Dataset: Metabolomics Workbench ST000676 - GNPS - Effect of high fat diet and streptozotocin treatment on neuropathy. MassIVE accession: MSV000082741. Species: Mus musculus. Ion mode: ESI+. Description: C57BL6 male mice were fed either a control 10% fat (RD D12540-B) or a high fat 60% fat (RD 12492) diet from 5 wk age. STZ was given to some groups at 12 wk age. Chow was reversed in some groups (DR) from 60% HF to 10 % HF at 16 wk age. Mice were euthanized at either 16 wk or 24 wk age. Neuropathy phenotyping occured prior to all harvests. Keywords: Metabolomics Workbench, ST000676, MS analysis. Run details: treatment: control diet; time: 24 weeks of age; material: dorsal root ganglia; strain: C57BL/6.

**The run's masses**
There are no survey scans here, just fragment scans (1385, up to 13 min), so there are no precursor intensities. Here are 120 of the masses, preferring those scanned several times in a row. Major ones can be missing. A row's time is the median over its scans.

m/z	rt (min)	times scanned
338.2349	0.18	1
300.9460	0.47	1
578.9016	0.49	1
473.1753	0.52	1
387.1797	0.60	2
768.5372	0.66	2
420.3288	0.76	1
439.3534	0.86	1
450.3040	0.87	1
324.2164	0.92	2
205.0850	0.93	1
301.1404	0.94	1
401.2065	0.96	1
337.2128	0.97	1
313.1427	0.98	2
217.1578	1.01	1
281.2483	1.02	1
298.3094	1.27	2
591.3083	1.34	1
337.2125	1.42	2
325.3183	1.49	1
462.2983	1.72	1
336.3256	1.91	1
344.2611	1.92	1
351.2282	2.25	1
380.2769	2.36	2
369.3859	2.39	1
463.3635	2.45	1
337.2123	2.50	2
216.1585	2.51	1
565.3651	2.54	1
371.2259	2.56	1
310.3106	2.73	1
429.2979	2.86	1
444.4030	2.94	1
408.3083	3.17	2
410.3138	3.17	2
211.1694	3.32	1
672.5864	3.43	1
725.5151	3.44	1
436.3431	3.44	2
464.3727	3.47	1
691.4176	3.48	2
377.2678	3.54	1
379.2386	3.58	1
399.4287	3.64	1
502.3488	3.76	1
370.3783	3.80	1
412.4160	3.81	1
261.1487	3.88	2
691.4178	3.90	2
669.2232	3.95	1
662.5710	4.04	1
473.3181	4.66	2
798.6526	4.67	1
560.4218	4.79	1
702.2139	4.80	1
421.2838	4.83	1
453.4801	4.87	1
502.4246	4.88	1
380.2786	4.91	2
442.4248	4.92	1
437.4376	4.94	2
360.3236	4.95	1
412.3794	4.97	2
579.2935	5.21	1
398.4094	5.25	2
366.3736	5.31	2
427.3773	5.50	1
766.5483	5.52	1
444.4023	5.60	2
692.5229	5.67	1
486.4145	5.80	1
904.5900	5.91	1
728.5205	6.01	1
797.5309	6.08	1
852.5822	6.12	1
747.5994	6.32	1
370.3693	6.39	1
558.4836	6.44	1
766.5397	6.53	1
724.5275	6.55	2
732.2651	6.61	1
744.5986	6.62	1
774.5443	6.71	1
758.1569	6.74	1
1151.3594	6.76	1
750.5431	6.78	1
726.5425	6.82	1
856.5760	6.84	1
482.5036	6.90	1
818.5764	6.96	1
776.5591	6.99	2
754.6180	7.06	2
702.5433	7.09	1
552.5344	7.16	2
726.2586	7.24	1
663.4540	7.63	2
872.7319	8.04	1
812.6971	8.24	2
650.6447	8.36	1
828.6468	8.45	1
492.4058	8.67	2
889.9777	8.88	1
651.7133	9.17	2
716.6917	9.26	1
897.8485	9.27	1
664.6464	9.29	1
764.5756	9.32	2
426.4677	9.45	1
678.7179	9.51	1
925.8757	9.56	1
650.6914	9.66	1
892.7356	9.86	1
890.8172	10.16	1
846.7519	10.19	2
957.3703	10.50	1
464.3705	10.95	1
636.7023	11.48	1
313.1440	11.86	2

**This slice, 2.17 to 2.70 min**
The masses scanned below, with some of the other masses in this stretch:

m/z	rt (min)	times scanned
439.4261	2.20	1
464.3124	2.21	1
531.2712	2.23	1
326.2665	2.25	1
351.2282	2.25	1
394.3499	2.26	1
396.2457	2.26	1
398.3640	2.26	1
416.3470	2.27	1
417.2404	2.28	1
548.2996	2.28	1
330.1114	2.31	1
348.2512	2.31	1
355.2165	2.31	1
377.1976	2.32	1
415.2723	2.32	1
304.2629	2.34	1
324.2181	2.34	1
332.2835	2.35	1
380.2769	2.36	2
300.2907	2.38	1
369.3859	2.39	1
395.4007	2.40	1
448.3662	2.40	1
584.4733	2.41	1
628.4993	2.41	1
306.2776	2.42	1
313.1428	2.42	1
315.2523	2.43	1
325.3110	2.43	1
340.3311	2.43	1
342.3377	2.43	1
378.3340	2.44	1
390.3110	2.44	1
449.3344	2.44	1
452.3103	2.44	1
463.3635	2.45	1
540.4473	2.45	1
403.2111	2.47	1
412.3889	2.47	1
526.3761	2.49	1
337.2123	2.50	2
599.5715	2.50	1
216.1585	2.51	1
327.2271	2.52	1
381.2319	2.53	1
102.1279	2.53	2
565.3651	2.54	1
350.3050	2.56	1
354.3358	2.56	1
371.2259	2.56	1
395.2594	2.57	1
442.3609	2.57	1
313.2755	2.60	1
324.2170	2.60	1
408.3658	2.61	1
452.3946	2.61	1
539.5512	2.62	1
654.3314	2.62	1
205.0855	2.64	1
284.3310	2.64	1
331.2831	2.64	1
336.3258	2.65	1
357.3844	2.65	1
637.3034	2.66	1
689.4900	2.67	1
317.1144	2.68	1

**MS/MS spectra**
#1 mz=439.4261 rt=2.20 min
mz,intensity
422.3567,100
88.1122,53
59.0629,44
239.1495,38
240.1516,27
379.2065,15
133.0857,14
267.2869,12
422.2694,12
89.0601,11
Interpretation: Small ions: 89.0601 C4H9O2+, 88.1122 C5H14N+. No formula scored well. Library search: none.

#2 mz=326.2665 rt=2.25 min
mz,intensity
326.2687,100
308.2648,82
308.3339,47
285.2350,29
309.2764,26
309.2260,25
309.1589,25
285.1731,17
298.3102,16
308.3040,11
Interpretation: Best ion formula, uncertain: C19H36NO3+. This scan alone may not settle the call.

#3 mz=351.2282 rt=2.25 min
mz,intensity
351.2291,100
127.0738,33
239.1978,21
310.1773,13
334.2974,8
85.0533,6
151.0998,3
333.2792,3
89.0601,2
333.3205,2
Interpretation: Small ions: 89.0601 C4H9O2+. No formula scored well. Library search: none.

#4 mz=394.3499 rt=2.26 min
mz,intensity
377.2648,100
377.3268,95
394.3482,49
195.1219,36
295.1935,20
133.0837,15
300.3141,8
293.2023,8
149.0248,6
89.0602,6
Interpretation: Best ion formula, uncertain: C21H48NO5+.

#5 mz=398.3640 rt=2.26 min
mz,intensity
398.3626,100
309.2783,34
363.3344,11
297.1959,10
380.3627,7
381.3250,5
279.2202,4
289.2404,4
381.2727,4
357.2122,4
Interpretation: Best ion formula, uncertain: C24H48NO3+.

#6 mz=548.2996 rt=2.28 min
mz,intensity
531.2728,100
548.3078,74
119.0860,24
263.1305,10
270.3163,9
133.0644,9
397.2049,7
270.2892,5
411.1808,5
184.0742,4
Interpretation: Neutral losses: NH3 to 531.2728. Formula candidates: C33H42NO6+, score 0.59. If C33H42NO6+: fragment formulas: 531.2728 C33H39O6+, 411.1808 C24H27O6+, 133.0644 C9H9O+, 119.0860 C9H11+. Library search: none.

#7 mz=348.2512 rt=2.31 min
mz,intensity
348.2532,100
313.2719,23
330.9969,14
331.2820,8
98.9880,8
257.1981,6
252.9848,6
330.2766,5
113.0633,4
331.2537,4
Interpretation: Best ion formula, uncertain: C19H35NNaO3+. Another ion of the same compound would help confirm this.

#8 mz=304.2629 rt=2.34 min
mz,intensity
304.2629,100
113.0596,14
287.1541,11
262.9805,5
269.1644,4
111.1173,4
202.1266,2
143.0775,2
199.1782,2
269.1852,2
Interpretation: Best ion formula, uncertain: C20H34NO+. This spectrum alone may not be enough to confirm it.

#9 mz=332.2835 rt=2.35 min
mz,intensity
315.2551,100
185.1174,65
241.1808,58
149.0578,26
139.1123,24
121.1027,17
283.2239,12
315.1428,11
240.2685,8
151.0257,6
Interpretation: No formula scored well. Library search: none.

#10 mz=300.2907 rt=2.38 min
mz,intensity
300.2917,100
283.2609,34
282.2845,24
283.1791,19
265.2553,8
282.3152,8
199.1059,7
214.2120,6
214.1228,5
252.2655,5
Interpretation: Composition C18H38NO2+; not identified further.

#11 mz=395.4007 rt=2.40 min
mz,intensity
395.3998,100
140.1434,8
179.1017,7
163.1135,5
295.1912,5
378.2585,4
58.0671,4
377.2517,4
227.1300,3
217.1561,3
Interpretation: Small ions: 140.1434 C9H18N+. No formula scored well. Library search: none.

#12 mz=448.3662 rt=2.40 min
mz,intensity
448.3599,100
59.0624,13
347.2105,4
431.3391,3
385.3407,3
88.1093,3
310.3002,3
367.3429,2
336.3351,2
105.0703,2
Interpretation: Best ion formula, uncertain: C24H50NO6+. This scan alone may not settle the call.

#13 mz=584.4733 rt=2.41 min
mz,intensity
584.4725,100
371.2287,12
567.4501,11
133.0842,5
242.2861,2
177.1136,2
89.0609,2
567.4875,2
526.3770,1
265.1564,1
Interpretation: [M+NH4]+ of C30H62O9; a weak lead is CCCCCCCCCCCCCCOCCOCCOCCOCCOCCOCCOCCOCCO or something close to it. This scan alone may not settle the call. Estimated probability 0.58.
Annotated peaks: 89.0609 C4H9O2+; 177.1136 C8H17O4+; 242.2861 C16H36N+; 371.2287 C16H35O9+; 567.4501 C30H63O9+ (NH3 lost); 584.4725 C30H66NO9+ (precursor)

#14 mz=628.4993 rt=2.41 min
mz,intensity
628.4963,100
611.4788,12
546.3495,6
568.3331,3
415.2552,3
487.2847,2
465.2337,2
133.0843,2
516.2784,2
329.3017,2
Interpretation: Composition C32H70NO10+; not identified further. This scan alone may not settle the call.

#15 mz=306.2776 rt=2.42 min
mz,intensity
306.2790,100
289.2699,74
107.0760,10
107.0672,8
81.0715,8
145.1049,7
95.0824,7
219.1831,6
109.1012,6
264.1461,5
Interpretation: Composition C20H36NO+; not identified further. This scan alone may not settle the call.

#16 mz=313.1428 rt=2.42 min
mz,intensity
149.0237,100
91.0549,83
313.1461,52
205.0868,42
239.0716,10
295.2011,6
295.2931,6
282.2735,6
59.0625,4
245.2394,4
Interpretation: [M+H]+ of C19H20O4; probably Benzyl butyl phthalate, CCCCOC(=O)c1ccccc1C(=O)OCc1ccccc1 or a near isomer. Estimated probability 0.80. Class: Benzene and substituted derivatives.
Annotated peaks: 91.0549 C7H7+; 149.0237 C8H5O3+; 205.0868 C12H13O3+; 239.0716 C15H11O3+ (C4H10O lost); 313.1461 C19H21O4+ (precursor)
Ranked candidates for C19H20O4 [M+H]+: Benzyl butyl phthalate, CCCCOC(=O)c1ccccc1C(=O)OCc1ccccc1 (44%); none of these (56%)

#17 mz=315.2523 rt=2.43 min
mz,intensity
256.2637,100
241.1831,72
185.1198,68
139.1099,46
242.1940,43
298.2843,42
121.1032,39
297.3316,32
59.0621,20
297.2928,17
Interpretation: Composition C18H35O4+; not identified further. This scan alone may not settle the call.

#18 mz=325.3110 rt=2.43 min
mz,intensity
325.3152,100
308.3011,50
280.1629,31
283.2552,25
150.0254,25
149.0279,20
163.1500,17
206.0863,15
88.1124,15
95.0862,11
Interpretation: Small ions: 95.0862 C7H11+, 88.1124 C5H14N+. No formula scored well. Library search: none.

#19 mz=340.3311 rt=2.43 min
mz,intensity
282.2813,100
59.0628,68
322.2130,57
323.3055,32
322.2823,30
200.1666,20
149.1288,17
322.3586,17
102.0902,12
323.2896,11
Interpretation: Neutral losses: NH3 to 323.3055. No formula scored well. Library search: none.

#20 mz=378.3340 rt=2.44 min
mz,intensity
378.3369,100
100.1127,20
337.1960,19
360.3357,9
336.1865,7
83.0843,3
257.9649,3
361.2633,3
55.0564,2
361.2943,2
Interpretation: Small ions: 100.1127 C6H14N+, 83.0843 C6H11+. No formula scored well. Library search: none.

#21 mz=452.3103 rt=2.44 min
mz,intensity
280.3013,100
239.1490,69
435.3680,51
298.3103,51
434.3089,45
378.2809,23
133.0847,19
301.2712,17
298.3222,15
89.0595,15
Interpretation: Best ion formula, uncertain: C22H47NO6P+. This scan alone may not settle the call.

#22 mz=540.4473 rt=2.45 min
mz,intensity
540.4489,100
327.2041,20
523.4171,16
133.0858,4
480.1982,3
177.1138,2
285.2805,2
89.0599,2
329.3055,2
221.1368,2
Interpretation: Ion C28H62NO8+, likely [M+NH4]+ of C28H58O8; structure open. Estimated probability 0.84.
Annotated peaks: 285.2805 C18H37O2+; 327.2041 C14H31O8+; 523.4171 C28H59O8+ (NH3 lost); 540.4489 C28H62NO8+ (precursor)
Ranked candidates for C28H58O8 [M+NH4]+: CCCCCCCCCCCCCCOCCOCCOCCOCCOCCOCCOCCO (26%); CCCCCCCCCCCCC(C)OCCOCCOCCOCCOCCOCCOCCO (in silico) (6%); none of these (68%)

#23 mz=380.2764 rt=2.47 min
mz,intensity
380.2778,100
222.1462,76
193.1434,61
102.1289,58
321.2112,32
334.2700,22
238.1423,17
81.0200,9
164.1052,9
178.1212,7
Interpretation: Neutral losses: CH2O2 to 334.2700. Small ions: 102.1289 C6H16N+. Formula candidates: C17H38N3O6+, score 0.43. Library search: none.

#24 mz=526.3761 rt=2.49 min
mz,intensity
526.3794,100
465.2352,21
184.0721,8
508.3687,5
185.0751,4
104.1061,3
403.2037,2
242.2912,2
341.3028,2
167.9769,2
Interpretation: Neutral losses: H2O to 508.3687. Small ions: 104.1061 C5H14NO+. No formula scored well. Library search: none.

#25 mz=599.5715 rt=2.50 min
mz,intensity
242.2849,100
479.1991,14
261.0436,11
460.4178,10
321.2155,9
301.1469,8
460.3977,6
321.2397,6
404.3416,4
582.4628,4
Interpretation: Formula candidates: C36H75N2O4+, score 0.29. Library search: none.

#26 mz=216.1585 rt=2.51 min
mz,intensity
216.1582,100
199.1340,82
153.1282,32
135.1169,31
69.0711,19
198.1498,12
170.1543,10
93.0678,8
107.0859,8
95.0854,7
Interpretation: Composition C11H22NO3+; not identified further. Estimated probability 0.99.
Annotated peaks: 69.0711 C5H9+; 95.0854 C7H11+; 107.0859 C8H11+; 135.1169 C10H15+; 153.1282 C10H17O+ (CH5NO2 lost); 170.1543 C10H20NO+ (CH2O2 lost); 198.1498 C11H20NO2+ (H2O lost); 199.1340 C11H19O3+ (NH3 lost); 216.1582 C11H22NO3+ (precursor)

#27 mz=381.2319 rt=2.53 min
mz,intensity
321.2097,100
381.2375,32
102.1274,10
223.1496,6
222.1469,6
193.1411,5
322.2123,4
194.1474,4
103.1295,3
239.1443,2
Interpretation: Neutral losses: C2H4O2 to 321.2097. Small ions: 102.1274 C6H16N+. No formula scored well. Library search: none.

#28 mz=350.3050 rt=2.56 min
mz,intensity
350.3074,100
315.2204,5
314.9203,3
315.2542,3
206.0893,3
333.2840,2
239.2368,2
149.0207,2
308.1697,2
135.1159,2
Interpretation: Best ion formula, uncertain: C22H40NO2+.

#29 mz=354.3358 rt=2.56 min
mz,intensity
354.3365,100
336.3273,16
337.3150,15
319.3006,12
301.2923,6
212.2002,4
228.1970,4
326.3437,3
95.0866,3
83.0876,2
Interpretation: Composition C22H44NO2+; not identified further. Estimated probability 1.00.
Annotated peaks: 95.0866 C7H11+; 212.2002 C13H26NO+; 228.1970 C13H26NO2+; 319.3006 C22H39O+ (H2O + NH3 lost); 326.3437 C21H44NO+ (CO lost); 336.3273 C22H42NO+ (H2O lost); 354.3365 C22H44NO2+ (precursor)

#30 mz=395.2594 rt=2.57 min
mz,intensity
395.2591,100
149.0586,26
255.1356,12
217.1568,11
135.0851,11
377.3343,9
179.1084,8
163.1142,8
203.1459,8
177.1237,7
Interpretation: No formula scored well. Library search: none.

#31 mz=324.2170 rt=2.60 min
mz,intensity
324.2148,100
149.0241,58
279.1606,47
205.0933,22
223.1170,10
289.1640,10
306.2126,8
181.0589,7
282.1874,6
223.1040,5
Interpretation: Best ion formula, uncertain: C18H30NO4+. This spectrum alone may not be enough to confirm it. Estimated probability 0.70.
Annotated peaks: 149.0241 C8H5O3+; 279.1606 C16H23O4+ (C2H7N lost); 324.2148 C18H30NO4+ (precursor)

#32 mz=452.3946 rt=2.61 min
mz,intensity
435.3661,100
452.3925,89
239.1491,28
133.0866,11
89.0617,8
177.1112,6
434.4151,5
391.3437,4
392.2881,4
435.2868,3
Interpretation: [M+NH4]+ of C24H50O6; a weak lead is CCCCCCCCCCCCCCOCCOCCOCCOCCOCCO or something close to it. Estimated probability 0.63.
Annotated peaks: 239.1491 C10H23O6+; 391.3437 C22H47O5+ (C2H7NO lost); 435.3661 C24H51O6+ (NH3 lost); 452.3925 C24H54NO6+ (precursor)

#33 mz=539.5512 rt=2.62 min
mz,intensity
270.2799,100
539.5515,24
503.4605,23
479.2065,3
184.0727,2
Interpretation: Possibly a dimer of the ion at 270.2799. Formula candidates: C34H71N2O2+, score 0.36. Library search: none.

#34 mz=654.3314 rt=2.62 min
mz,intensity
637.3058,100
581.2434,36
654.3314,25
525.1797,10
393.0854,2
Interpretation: Tentatively CC(C)(C)c1ccc(OP2(=O)OCC3(CO2)COP(=O)(Oc2ccc(C(C)(C)C)cc2C(C)(C)C)OC3)c(C(C)(C)C)c1 (C33H50O8P2, [M+NH4]+). Estimated probability 0.63.
Annotated peaks: 525.1797 C25H35O8P2+; 581.2434 C29H43O8P2+ (C4H11N lost); 637.3058 C33H51O8P2+ (NH3 lost); 654.3314 C33H54NO8P2+ (precursor)
Ranked candidates for C33H50O8P2 [M+NH4]+: CC(C)(C)c1ccc(OP2(=O)OCC3(CO2)COP(=O)(Oc2ccc(C(C)(C)C)cc2C(C)(C)C)OC3)c(C(C)(C)C)c1 (63%); none of these (37%)

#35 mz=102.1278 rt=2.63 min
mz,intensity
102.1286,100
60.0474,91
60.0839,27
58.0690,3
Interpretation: Best ion formula, uncertain: C6H16N+.

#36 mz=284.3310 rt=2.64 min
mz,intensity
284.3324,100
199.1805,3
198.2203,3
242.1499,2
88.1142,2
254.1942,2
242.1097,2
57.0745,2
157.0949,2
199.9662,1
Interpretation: Best ion formula, uncertain: C19H42N+.

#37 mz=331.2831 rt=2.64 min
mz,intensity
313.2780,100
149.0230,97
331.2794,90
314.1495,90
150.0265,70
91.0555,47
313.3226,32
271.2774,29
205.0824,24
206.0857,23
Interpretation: Small ions: 91.0555 C7H7+. Often a marker: 91.0555 (benzyl or tropylium); isomers are possible. No formula scored well. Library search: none.

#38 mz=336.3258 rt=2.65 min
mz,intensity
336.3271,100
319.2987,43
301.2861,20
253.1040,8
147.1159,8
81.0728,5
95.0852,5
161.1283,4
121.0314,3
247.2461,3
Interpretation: Best ion formula, uncertain: C22H42NO+. Estimated probability 0.62.
Annotated peaks: 95.0852 C7H11+; 147.1159 C11H15+; 319.2987 C22H39O+ (NH3 lost); 336.3271 C22H42NO+ (precursor)

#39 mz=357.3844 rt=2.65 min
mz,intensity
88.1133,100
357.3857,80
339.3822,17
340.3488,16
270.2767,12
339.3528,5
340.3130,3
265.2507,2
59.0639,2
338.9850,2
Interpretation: Small ions: 88.1133 C5H14N+. Formula candidates: C22H49N2O+, score 0.20. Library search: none.

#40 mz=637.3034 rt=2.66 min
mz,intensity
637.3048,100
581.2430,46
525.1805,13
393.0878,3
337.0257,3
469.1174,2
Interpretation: Comes out with scan 34, and together they fit one molecule, C33H50O8P2, as [M+NH4]+ there and [M+H]+ here. That would make the ion C33H51O8P2+.
Annotated peaks: 393.0878 C15H23O8P2+; 469.1174 C21H27O8P2+; 525.1805 C25H35O8P2+; 581.2430 C29H43O8P2+ (C4H8 lost); 637.3048 C33H51O8P2+ (precursor)

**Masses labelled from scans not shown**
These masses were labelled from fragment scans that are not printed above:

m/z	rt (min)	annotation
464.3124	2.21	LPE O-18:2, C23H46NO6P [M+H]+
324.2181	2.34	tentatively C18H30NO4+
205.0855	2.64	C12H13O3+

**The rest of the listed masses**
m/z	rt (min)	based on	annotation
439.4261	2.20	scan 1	unlabelled
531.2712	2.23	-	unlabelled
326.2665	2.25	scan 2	tentatively C19H36NO3+
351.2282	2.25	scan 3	unlabelled
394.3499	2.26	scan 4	tentatively C21H48NO5+
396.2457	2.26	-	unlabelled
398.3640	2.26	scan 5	tentatively C24H48NO3+
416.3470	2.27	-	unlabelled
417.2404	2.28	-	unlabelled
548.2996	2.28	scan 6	unlabelled
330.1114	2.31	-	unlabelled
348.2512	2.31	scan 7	tentatively C19H35NNaO3+
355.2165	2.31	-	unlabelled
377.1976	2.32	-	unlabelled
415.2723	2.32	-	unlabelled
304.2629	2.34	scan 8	tentatively C20H34NO+
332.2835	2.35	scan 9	unlabelled
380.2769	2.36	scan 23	unlabelled
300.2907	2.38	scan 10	probably C18H38NO2+
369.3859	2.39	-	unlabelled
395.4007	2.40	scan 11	unlabelled
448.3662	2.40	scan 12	tentatively C24H50NO6+
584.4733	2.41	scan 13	tentatively CCCCCCCCCCCCCCOCCOCCOCCOCCOCCOCCOCCOCCO or an isomer, C30H62O9 [M+NH4]+, usually a lab contaminant
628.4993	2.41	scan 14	probably C32H70NO10+
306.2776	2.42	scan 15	probably C20H36NO+
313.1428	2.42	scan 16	likely Benzyl butyl phthalate or an isomer, C19H20O4 [M+H]+, usually a lab contaminant
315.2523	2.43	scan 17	probably C18H35O4+
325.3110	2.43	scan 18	unlabelled
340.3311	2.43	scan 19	unlabelled
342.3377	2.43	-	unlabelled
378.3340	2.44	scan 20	unlabelled
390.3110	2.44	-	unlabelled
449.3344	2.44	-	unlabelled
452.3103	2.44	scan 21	tentatively C22H47NO6P+
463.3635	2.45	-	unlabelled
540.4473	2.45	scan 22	probably C28H58O8 [M+NH4]+
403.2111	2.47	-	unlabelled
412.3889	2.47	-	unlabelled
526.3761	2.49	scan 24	unlabelled
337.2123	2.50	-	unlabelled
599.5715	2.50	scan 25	unlabelled
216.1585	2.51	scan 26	C11H22NO3+
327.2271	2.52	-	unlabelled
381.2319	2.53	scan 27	unlabelled
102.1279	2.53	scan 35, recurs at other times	tentatively C6H16N+ (perhaps background, or a peak's tail)
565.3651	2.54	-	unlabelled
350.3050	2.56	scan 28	tentatively C22H40NO2+
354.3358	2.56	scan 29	C22H44NO2+
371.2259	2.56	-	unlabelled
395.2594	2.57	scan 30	unlabelled
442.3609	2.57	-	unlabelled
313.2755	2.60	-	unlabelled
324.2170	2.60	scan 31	tentatively C18H30NO4+
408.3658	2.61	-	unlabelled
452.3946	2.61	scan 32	tentatively CCCCCCCCCCCCCCOCCOCCOCCOCCOCCO or an isomer, C24H50O6 [M+NH4]+, usually a lab contaminant
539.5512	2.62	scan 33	unlabelled
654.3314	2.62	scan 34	tentatively CC(C)(C)c1ccc(OP2(=O)OCC3(CO2)COP(=O)(Oc2ccc(C(C)(C)C)cc2C(C)(C)C)OC3)c(C(C)(C)C)c1, C33H50O8P2 [M+NH4]+, usually a lab contaminant
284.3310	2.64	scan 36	tentatively C19H42N+
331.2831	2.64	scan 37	unlabelled
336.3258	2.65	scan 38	tentatively C22H42NO+
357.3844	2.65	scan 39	unlabelled
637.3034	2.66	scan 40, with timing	probably [M+H]+ of the molecule that gives 654.3314 (C33H50O8P2), usually a lab contaminant
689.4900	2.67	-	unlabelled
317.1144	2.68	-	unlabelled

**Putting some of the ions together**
- At 2.62 min, 2 masses probably come from one molecule, tentatively CC(C)(C)c1ccc(OP2(=O)OCC3(CO2)COP(=O)(Oc2ccc(C(C)(C)C)cc2C(C)(C)C)OC3)c(C(C)(C)C)c1 (C33H50O8P2), usually a lab contaminant: 654.3314 [M+NH4]+ and 637.3034 [M+H]+.